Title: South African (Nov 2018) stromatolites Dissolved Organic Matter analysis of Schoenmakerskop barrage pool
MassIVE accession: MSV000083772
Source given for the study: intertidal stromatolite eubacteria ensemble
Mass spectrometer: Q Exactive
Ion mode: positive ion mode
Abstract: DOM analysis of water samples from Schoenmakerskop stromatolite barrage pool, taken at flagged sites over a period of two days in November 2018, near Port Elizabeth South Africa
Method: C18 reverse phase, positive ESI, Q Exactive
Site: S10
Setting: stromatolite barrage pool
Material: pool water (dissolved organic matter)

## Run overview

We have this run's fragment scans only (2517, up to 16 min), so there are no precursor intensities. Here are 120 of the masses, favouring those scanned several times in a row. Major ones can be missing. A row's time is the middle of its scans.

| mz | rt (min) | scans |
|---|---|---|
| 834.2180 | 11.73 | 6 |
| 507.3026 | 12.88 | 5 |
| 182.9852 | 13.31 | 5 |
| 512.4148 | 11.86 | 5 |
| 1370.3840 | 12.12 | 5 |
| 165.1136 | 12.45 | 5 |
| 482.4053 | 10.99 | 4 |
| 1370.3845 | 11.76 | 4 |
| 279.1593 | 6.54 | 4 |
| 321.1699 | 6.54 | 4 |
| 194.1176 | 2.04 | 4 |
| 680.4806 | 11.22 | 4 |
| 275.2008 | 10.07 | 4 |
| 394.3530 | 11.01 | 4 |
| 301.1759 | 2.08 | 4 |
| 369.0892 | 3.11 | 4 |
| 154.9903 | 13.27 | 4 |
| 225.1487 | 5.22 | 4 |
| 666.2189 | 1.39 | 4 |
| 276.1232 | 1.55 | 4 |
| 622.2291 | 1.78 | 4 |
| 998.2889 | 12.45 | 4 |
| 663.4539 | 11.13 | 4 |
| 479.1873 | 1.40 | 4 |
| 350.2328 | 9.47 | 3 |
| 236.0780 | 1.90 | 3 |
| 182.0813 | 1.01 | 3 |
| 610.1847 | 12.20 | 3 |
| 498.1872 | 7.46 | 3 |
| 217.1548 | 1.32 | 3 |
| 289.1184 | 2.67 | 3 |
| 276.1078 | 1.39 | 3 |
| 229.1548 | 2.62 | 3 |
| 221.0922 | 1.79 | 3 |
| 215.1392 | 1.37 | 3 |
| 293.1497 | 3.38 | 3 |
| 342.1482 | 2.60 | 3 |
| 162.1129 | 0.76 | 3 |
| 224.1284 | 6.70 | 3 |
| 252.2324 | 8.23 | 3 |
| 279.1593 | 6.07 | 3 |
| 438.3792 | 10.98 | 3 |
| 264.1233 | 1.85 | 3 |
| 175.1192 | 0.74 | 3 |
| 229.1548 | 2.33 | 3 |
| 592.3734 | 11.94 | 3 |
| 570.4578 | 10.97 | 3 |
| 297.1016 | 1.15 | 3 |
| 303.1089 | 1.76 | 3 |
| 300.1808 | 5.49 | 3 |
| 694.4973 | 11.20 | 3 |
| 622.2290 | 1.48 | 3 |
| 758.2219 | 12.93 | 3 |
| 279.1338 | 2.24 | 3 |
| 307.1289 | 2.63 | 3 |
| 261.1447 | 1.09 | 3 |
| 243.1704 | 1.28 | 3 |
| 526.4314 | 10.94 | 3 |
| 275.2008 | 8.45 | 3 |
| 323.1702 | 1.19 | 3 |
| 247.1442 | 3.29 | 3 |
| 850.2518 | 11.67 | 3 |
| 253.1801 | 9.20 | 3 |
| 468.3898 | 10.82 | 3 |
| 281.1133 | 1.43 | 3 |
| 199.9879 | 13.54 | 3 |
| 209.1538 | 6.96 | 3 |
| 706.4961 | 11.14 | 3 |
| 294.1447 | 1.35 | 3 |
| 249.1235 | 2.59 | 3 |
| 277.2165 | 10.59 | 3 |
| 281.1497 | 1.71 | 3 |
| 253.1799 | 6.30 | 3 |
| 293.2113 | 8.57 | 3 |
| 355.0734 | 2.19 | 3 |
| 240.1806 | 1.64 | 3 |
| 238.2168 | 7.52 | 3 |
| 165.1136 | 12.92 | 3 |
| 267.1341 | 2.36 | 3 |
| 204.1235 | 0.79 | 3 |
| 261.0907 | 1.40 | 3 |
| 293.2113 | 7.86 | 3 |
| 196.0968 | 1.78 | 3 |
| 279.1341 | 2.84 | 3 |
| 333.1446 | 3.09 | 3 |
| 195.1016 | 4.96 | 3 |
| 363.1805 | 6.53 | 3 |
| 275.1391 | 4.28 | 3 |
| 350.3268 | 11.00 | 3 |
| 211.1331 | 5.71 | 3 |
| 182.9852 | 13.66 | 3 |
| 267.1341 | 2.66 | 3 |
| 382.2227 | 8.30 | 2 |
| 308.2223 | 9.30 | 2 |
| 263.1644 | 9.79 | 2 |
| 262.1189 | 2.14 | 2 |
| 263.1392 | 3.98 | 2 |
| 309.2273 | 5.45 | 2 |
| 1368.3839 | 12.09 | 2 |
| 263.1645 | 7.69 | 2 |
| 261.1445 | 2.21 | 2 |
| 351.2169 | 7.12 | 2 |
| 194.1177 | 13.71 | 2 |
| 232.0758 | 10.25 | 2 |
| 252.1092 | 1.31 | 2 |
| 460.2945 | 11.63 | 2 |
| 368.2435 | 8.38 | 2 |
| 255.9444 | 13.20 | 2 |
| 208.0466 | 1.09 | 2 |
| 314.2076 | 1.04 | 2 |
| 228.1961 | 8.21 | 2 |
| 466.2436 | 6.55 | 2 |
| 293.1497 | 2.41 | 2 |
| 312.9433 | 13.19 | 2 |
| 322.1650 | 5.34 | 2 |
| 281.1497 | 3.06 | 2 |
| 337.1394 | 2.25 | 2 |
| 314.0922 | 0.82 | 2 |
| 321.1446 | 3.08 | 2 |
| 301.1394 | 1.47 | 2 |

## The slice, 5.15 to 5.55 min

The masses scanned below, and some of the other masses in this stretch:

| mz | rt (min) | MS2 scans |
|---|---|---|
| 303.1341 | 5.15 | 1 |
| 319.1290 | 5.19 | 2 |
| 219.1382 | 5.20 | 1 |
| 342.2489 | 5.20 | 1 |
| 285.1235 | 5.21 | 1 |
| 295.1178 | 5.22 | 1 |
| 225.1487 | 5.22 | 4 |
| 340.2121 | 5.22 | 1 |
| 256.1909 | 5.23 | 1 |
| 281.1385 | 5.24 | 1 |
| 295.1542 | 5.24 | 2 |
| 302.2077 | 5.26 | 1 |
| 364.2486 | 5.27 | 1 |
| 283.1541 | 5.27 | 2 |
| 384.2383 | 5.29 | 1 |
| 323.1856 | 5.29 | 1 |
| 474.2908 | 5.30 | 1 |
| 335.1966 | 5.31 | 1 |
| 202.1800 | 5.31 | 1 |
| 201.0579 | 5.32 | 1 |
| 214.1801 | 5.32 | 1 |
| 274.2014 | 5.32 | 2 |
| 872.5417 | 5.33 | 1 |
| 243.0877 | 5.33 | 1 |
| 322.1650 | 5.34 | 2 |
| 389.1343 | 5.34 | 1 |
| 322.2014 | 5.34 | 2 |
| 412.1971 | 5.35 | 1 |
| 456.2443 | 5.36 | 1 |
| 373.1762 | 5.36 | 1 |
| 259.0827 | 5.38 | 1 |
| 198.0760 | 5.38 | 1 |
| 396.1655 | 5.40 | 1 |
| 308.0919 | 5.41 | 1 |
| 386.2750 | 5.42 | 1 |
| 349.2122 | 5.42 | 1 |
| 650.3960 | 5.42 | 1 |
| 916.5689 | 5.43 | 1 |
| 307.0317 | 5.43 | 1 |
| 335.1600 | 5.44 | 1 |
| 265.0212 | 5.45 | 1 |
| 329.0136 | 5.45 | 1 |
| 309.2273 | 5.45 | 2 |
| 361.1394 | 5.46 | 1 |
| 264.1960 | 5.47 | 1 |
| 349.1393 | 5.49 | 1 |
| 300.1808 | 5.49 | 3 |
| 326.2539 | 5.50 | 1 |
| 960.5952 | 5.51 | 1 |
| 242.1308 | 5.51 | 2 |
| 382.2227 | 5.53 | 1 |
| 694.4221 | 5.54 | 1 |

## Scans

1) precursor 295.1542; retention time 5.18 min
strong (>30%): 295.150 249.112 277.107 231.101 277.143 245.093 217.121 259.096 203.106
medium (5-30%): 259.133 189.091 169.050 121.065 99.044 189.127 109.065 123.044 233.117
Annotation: Precursor loses H2O to 277.143, 2 H2O to 259.133, C2H6O to 249.112. Low-mass fragments fit 169.050 C8H9O4+, 123.044 C7H7O2+, 121.065 C8H9O+, 109.065 C7H9O+, 99.044 C5H7O2+.

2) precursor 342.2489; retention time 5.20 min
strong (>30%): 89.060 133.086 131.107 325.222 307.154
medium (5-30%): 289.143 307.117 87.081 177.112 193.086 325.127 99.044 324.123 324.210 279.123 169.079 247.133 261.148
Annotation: Ion formula probably C15H36NO7+. Estimated probability 0.53.
Peaks:
  325.222 C15H33O7+
  177.112 C8H17O4+
  133.086 C6H13O3+
  131.107 C7H15O2+
  99.044 C5H7O2+
  89.060 C4H9O2+
  87.081 C5H11O+

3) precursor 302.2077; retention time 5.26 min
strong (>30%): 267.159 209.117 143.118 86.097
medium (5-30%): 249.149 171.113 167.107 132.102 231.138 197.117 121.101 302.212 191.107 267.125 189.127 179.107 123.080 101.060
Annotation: C14H28N3O4+; most likely C14H27N3O4 as [M+H]+. No structure assigned. Estimated probability 0.94.
Peaks:
  209.117 C12H17O3+
  197.117 C11H17O3+
  191.107 C12H15O2+
  189.127 C13H17O+
  179.107 C11H15O2+
  171.113 C8H15N2O2+
  167.107 C10H15O2+
  143.118 C7H15N2O+
  132.102 C6H14NO2+
  123.080 C8H11O+
  101.060 C5H9O2+
  86.097 C5H12N+

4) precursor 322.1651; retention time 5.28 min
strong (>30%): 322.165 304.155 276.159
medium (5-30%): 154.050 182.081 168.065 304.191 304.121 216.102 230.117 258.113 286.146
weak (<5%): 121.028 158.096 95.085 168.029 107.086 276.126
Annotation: C17H24NO5+; most likely C17H23NO5 as [M+H]+. No structure assigned. Estimated probability 0.87.
Peaks:
  322.165 C17H24NO5+ (precursor)
  276.159 C16H22NO3+
  258.113 C15H16NO3+
  230.117 C14H16NO2+
  216.102 C13H14NO2+
  182.081 C9H12NO3+
  168.065 C8H10NO3+
  168.029 C7H6NO4+
  158.096 C11H12N+
  154.050 C7H8NO3+
  121.028 C7H5O2+
  107.086 C8H11+
  95.085 C7H11+

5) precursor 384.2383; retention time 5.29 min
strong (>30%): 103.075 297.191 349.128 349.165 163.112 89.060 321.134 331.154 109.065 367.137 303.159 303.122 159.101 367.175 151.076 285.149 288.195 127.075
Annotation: Ion formula probably C20H34NO6+. Estimated probability 0.77.
Peaks:
  303.159 C18H23O4+
  288.195 C18H26NO2+
  285.149 C18H21O3+
  163.112 C11H15O+
  159.101 C8H15O3+
  151.076 C9H11O2+
  127.075 C7H11O2+
  109.065 C7H9O+
  103.075 C5H11O2+
  89.060 C4H9O2+

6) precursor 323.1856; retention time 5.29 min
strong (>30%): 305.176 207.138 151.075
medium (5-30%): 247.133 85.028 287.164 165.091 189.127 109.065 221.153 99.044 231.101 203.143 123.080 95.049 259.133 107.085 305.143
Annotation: C18H27O5+; most likely C18H26O5 as [M+H]+. No structure assigned. Estimated probability 0.89.
Peaks:
  287.164 C18H23O3+
  259.133 C16H19O3+
  247.133 C15H19O3+
  221.153 C14H21O2+
  207.138 C13H19O2+
  203.143 C14H19O+
  189.127 C13H17O+
  165.091 C10H13O2+
  151.075 C9H11O2+
  123.080 C8H11O+
  109.065 C7H9O+
  107.085 C8H11+
  99.044 C5H7O2+
  95.049 C6H7O+
  85.028 C4H5O2+

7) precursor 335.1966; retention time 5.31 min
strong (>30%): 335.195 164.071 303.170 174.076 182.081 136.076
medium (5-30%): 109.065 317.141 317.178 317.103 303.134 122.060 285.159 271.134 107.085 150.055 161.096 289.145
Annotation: Ion formula probably C18H27N2O4+. Another ion of the same compound would help confirm this. Estimated probability 0.83.
Peaks:
  335.195 C18H27N2O4+ (precursor)
  303.170 C17H23N2O3+
  285.159 C17H21N2O2+
  271.134 C17H19O3+
  182.081 C9H12NO3+
  174.076 C7H12NO4+
  164.071 C9H10NO2+
  161.096 C11H13O+
  150.055 C8H8NO2+
  136.076 C8H10NO+
  122.060 C7H8NO+
  109.065 C7H9O+
  107.085 C8H11+

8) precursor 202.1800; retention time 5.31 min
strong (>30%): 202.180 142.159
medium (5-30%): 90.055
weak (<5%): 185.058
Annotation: C11H24NO2+; most likely C11H23NO2 as [M+H]+. No structure assigned. Estimated probability 0.85. Likely class: Carboxylic acids and derivatives.
Peaks:
  202.180 C11H24NO2+ (precursor)
  142.159 C9H20N+
  90.055 C3H8NO2+

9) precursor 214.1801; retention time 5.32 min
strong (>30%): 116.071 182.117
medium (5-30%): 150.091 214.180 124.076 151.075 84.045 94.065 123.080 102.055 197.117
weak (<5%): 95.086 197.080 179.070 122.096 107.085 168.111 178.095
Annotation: [M+H]+ of C12H23NO2; best candidate, uncertain: 1-heptan-2-ylpyrrolidine-2-carboxylic acid, CCCCCC(C)N1CCCC1C(=O)O. Estimated probability 0.54.
Candidates for C12H23NO2 [M+H]+, with the chance of each:
  1-heptan-2-ylpyrrolidine-2-carboxylic acid, CCCCCC(C)N1CCCC1C(=O)O, p=54%
  something else, p=46%
Peaks:
  214.180 C12H24NO2+ (precursor)
  116.071 C5H10NO2+
  102.055 C4H8NO2+
  95.086 C7H11+
  94.065 C6H8N+
  84.045 C4H6NO+

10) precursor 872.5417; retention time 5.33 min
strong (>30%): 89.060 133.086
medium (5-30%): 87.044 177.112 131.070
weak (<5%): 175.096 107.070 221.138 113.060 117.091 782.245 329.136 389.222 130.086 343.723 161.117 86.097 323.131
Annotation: Likely OCCOCCOCCOCCOCCOCCOCCOCCOCCOCCOCCOCCOCCOCCOCCOCCOCCOCCOCCO (C38H78O20, [M+NH4]+). Estimated probability 0.73. Likely class: Organooxygen compounds.
Candidates for C38H78O20 [M+NH4]+, with the chance of each:
  OCCOCCOCCOCCOCCOCCOCCOCCOCCOCCOCCOCCOCCOCCOCCOCCOCCOCCOCCO, p=73%
  something else, p=27%
Peaks:
  177.112 C8H17O4+ (*CCOCCOCCOCCO)
  133.086 C6H13O3+ (*CCOCCOCCO)
  131.070 C6H11O3+
  89.060 C4H9O2+ (*CCOCCO)
  87.044 C4H7O2+

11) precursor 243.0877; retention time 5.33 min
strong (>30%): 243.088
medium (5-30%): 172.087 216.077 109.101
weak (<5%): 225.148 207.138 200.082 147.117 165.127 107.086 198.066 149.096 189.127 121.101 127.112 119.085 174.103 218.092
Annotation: [M+H]+ of C12H10N4O2; probably lumichrome, Cc1cc2nc3[nH]c(=O)[nH]c(=O)c3nc2cc1C or a near isomer. Estimated probability 0.86. Likely class: Pteridines and derivatives.
Candidates for C12H10N4O2 [M+H]+, with the chance of each:
  lumichrome, Cc1cc2nc3[nH]c(=O)[nH]c(=O)c3nc2cc1C, p=13%
  something else, p=87%
Peaks:
  243.088 C12H11N4O2+ (precursor)
  216.077 C11H10N3O2+
  200.082 C11H10N3O+
  198.066 C11H8N3O+
  172.087 C10H10N3+
  119.085 C9H11+

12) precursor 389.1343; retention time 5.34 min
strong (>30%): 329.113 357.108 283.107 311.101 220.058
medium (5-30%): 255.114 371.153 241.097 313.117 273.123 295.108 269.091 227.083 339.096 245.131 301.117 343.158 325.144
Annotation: Ion formula probably C19H21N2O7+. Estimated probability 0.61.
Peaks:
  357.108 C18H17N2O6+
  329.113 C17H17N2O5+
  313.117 C17H17N2O4+
  295.108 C17H15N2O3+
  283.107 C16H15N2O3+
  273.123 C15H17N2O3+
  255.114 C15H15N2O2+
  241.097 C14H13N2O2+

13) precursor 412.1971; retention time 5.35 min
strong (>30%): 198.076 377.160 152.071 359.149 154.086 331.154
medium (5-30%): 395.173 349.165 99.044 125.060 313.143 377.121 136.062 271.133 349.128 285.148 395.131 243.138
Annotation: Ion formula probably C20H30NO8+. Estimated probability 0.84.
Peaks:
  377.160 C20H25O7+
  359.149 C20H23O6+
  349.165 C19H25O6+
  349.128 C18H21O7+
  331.154 C19H23O5+
  313.143 C19H21O4+
  285.148 C18H21O3+
  271.133 C17H19O3+
  243.138 C16H19O2+
  198.076 C9H12NO4+
  154.086 C8H12NO2+
  152.071 C8H10NO2+
  125.060 C7H9O2+
  99.044 C5H7O2+

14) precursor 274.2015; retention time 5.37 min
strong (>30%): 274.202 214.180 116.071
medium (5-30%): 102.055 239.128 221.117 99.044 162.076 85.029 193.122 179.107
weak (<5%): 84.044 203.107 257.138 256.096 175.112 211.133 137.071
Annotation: C14H28NO4+; most likely C14H27NO4 as [M+H]+. No structure assigned. Estimated probability 0.82.
Candidates for C14H27NO4 [M+H]+, with the chance of each:
  CCCCCC(CC)NC(C(=O)O)C(C)OC(C)=O, p=12%
  something else, p=88%
Peaks:
  274.202 C14H28NO4+ (precursor)
  214.180 C12H24NO2+
  193.122 C12H17O2+
  179.107 C11H15O2+
  162.076 C6H12NO4+
  116.071 C5H10NO2+
  102.055 C4H8NO2+
  99.044 C5H7O2+
  85.029 C4H5O2+
  84.044 C4H6NO+

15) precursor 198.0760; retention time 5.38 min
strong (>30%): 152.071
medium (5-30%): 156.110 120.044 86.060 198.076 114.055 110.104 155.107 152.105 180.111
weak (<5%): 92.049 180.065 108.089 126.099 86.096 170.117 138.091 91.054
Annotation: C9H12NO4+; most likely C9H11NO4 as [M+H]+. No structure assigned. Estimated probability 0.80.
Peaks:
  198.076 C9H12NO4+ (precursor)
  180.065 C9H10NO3+
  152.071 C8H10NO2+
  120.044 C7H6NO+
  114.055 C5H8NO2+
  92.049 C6H6N+
  86.060 C4H8NO+

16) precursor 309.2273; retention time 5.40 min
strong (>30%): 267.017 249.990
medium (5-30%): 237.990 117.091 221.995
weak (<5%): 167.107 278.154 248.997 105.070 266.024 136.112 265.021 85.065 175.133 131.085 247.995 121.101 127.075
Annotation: Ion formula probably C15H33O6+. Much of the strong signal is not assigned to this ion.

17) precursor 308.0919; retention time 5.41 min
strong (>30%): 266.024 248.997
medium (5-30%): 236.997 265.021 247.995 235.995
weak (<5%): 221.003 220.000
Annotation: Composition C18H14NO4+; not identified further. A better scan would help confirm this. Much of the strong signal is not assigned to this ion.

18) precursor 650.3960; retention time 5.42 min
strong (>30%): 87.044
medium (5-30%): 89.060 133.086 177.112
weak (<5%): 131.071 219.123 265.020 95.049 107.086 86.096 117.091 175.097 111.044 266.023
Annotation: Likely CC(=O)OCCOCCOCCOCCOCCOCCOCCOCCOCCOCCOCCOCCOCCO (C28H56O15, [M+NH4]+). Estimated probability 0.75. Likely class: Carboxylic acids and derivatives.
Candidates for C28H56O15 [M+NH4]+, with the chance of each:
  CC(=O)OCCOCCOCCOCCOCCOCCOCCOCCOCCOCCOCCOCCOCCO, p=75%
  something else, p=25%
Peaks:
  177.112 C8H17O4+
  133.086 C6H13O3+
  131.071 C6H11O3+
  89.060 C4H9O2+
  87.044 C4H7O2+

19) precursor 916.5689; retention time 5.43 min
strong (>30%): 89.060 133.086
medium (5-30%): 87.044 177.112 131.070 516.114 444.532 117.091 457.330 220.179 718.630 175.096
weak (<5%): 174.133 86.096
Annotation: Likely OCCOCCOCCOCCOCCOCCOCCOCCOCCOCCOCCOCCOCCOCCOCCOCCOCCOCCOCCOCCO (C40H82O21, [M+NH4]+). Estimated probability 0.76. Likely class: Organooxygen compounds.
Candidates for C40H82O21 [M+NH4]+, with the chance of each:
  OCCOCCOCCOCCOCCOCCOCCOCCOCCOCCOCCOCCOCCOCCOCCOCCOCCOCCOCCOCCO, p=76%
  something else, p=24%
Peaks:
  457.330 C29H45O4+
  177.112 C8H17O4+ (*CCOCCOCCOCCO)
  175.096 C8H15O4+
  133.086 C6H13O3+ (*CCOCCOCCO)
  131.070 C6H11O3+
  117.091 C6H13O2+
  89.060 C4H9O2+ (*CCOCCO)
  87.044 C4H7O2+

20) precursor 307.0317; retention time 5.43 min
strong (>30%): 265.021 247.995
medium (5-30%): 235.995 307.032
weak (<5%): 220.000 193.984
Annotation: Ion formula probably C12H11N4O2S2+. Estimated probability 0.54.
Peaks:
  307.032 C12H11N4O2S2+ (precursor)
  265.021 C10H9N4OS2+
  247.995 C10H6N3OS2+
  235.995 C9H6N3OS2+
  220.000 C9H6N3S2+

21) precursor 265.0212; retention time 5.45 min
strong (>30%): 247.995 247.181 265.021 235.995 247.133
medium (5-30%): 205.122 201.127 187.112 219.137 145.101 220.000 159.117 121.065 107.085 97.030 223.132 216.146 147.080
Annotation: Precursor loses NH3 to 247.995, CH3NO to 220.000.

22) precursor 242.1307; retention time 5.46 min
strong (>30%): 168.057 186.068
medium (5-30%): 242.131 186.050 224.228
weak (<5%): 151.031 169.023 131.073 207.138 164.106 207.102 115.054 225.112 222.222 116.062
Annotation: [M+H]+ of C13H20ClNO; best candidate, uncertain: threo-Dihydrobupropion, CC(NC(C)(C)C)C(O)c1cccc(Cl)c1. Estimated probability 0.69.
Candidates for C13H20ClNO [M+H]+, with the chance of each:
  threo-Dihydrobupropion, CC(NC(C)(C)C)C(O)c1cccc(Cl)c1, p=69%
  something else, p=31%
Peaks:
  242.131 C13H21ClNO+ (precursor)
  186.068 C9H13ClNO+
  168.057 C9H11ClN+

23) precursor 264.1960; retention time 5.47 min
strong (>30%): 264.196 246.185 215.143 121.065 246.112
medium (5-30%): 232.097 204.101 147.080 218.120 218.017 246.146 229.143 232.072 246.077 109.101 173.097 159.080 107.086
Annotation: Precursor loses H2O to 246.185. Tentative formulas, best first: C16H26NO2+, score 0.78. If C16H26NO2+: fragments: 246.185 C16H24NO+, 215.143 C15H19O+, 147.080 C10H11O+, 121.065 C8H9O+, 109.101 C8H13+, 107.086 C8H11+. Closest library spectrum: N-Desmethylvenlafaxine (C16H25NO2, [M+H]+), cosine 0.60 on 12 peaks; too weak to name it.

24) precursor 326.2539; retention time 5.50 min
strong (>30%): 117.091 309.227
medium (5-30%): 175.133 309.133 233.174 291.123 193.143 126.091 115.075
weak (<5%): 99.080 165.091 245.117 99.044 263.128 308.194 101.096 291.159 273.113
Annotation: Tentatively PPG (5), CC(O)COC(C)COC(C)COC(C)COC(C)CO or a related isomer (C15H32O6, [M+NH4]+). Estimated probability 0.55. Likely class: Organooxygen compounds.
Candidates for C15H32O6 [M+NH4]+, with the chance of each:
  PPG (5), CC(O)COC(C)COC(C)COC(C)COC(C)CO, p=32%
  OCCCOCCCOCCCOCCCOCCCO, p=22%
  CC(O)COCC(C)OCC(C)OCC(C)OCC(C)O (in silico), p=6%
  CC(O)COC(C)COCC(C)OCC(C)OCC(C)O, p=4%
  CC(O)COCC(C)OC(C)COCC(C)OC(C)CO, p=3%
  something else, p=33%
Peaks:
  309.227 C15H33O6+
  233.174 C12H25O4+
  193.143 C9H21O4+
  175.133 C9H19O3+
  165.091 C10H13O2+
  117.091 C6H13O2+
  115.075 C6H11O2+
  99.080 C6H11O+

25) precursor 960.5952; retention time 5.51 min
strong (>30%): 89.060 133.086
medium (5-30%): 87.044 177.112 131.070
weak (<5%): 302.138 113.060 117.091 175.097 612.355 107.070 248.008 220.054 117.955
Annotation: Likely OCCOCCOCCOCCOCCOCCOCCOCCOCCOCCOCCOCCOCCOCCOCCOCCOCCOCCOCCOCCOCCO (C42H86O22, [M+NH4]+). Estimated probability 0.77. Likely class: Organooxygen compounds.
Candidates for C42H86O22 [M+NH4]+, with the chance of each:
  OCCOCCOCCOCCOCCOCCOCCOCCOCCOCCOCCOCCOCCOCCOCCOCCOCCOCCOCCOCCOCCO, p=77%
  something else, p=23%
Peaks:
  177.112 C8H17O4+ (*CCOCCOCCOCCO)
  133.086 C6H13O3+ (*CCOCCOCCO)
  131.070 C6H11O3+
  89.060 C4H9O2+ (*CCOCCO)
  87.044 C4H7O2+

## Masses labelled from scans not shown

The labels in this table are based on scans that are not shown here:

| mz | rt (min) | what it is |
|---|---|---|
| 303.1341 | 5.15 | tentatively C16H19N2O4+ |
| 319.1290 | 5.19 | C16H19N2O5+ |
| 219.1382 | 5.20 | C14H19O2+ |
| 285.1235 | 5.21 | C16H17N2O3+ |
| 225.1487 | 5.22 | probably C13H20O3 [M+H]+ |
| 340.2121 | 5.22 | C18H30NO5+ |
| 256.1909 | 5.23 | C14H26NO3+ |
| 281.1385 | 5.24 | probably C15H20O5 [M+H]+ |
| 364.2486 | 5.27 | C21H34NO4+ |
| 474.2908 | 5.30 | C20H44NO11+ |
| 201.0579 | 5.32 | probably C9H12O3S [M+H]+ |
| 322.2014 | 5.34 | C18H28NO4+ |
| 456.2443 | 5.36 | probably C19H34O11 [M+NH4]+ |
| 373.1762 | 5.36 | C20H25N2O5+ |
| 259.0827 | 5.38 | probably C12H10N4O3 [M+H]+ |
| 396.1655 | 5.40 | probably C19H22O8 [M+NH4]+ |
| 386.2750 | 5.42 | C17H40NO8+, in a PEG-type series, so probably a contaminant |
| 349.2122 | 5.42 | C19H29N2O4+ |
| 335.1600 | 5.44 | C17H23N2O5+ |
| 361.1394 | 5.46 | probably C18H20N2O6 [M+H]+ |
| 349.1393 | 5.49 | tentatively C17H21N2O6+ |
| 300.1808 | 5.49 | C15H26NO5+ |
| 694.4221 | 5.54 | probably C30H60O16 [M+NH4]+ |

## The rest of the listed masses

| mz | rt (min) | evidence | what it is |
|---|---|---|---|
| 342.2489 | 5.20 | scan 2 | tentatively C15H36NO7+, in a PEG-type series, so probably a contaminant |
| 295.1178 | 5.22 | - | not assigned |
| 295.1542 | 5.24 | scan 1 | not assigned |
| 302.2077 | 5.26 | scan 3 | probably C14H27N3O4 [M+H]+ |
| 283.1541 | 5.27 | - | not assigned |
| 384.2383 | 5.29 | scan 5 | tentatively C20H34NO6+ |
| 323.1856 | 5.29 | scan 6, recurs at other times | probably C18H26O5 [M+H]+ (perhaps background, or a peak's tail) |
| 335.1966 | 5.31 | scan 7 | tentatively C18H27N2O4+ |
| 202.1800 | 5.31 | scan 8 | probably C11H23NO2 [M+H]+ |
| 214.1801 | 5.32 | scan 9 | tentatively 1-heptan-2-ylpyrrolidine-2-carboxylic acid, C12H23NO2 [M+H]+ |
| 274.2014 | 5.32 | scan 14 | probably C14H27NO4 [M+H]+ |
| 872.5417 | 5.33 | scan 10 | likely OCCOCCOCCOCCOCCOCCOCCOCCOCCOCCOCCOCCOCCOCCOCCOCCOCCOCCOCCO, C38H78O20 [M+NH4]+, usually a lab contaminant |
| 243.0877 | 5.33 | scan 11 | likely lumichrome or an isomer, C12H10N4O2 [M+H]+ |
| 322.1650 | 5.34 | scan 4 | probably C17H23NO5 [M+H]+ |
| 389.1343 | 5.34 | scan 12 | tentatively C19H21N2O7+ |
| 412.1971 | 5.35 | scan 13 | tentatively C20H30NO8+ |
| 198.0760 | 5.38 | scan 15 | probably C9H11NO4 [M+H]+ |
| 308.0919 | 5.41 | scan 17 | probably C18H14NO4+ (the spectrum may be mixed) |
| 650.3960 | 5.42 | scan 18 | likely CC(=O)OCCOCCOCCOCCOCCOCCOCCOCCOCCOCCOCCOCCOCCO, C28H56O15 [M+NH4]+, usually a lab contaminant |
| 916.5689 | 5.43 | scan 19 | likely OCCOCCOCCOCCOCCOCCOCCOCCOCCOCCOCCOCCOCCOCCOCCOCCOCCOCCOCCOCCO, C40H82O21 [M+NH4]+, usually a lab contaminant |
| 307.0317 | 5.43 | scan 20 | tentatively C12H11N4O2S2+ |
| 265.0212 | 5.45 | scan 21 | not assigned |
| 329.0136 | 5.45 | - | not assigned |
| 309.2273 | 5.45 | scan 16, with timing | probably [M+H]+ of the molecule that gives 326.2539 (tentatively PPG (5) or an isomer), usually a lab contaminant |
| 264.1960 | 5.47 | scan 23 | not assigned |
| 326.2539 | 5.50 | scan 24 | tentatively PPG (5) or an isomer, C15H32O6 [M+NH4]+, usually a lab contaminant |
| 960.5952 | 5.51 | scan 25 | likely OCCOCCOCCOCCOCCOCCOCCOCCOCCOCCOCCOCCOCCOCCOCCOCCOCCOCCOCCOCCOCCO, C42H86O22 [M+NH4]+, usually a lab contaminant |
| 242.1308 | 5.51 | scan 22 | tentatively threo-Dihydrobupropion, C13H20ClNO [M+H]+ |
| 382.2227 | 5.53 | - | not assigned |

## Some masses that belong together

- At 5.50 min, 2 masses probably come from one molecule, tentatively PPG (5) or an isomer (C15H32O6), usually a lab contaminant: 326.2539 [M+NH4]+ and 309.2273 [M+H]+.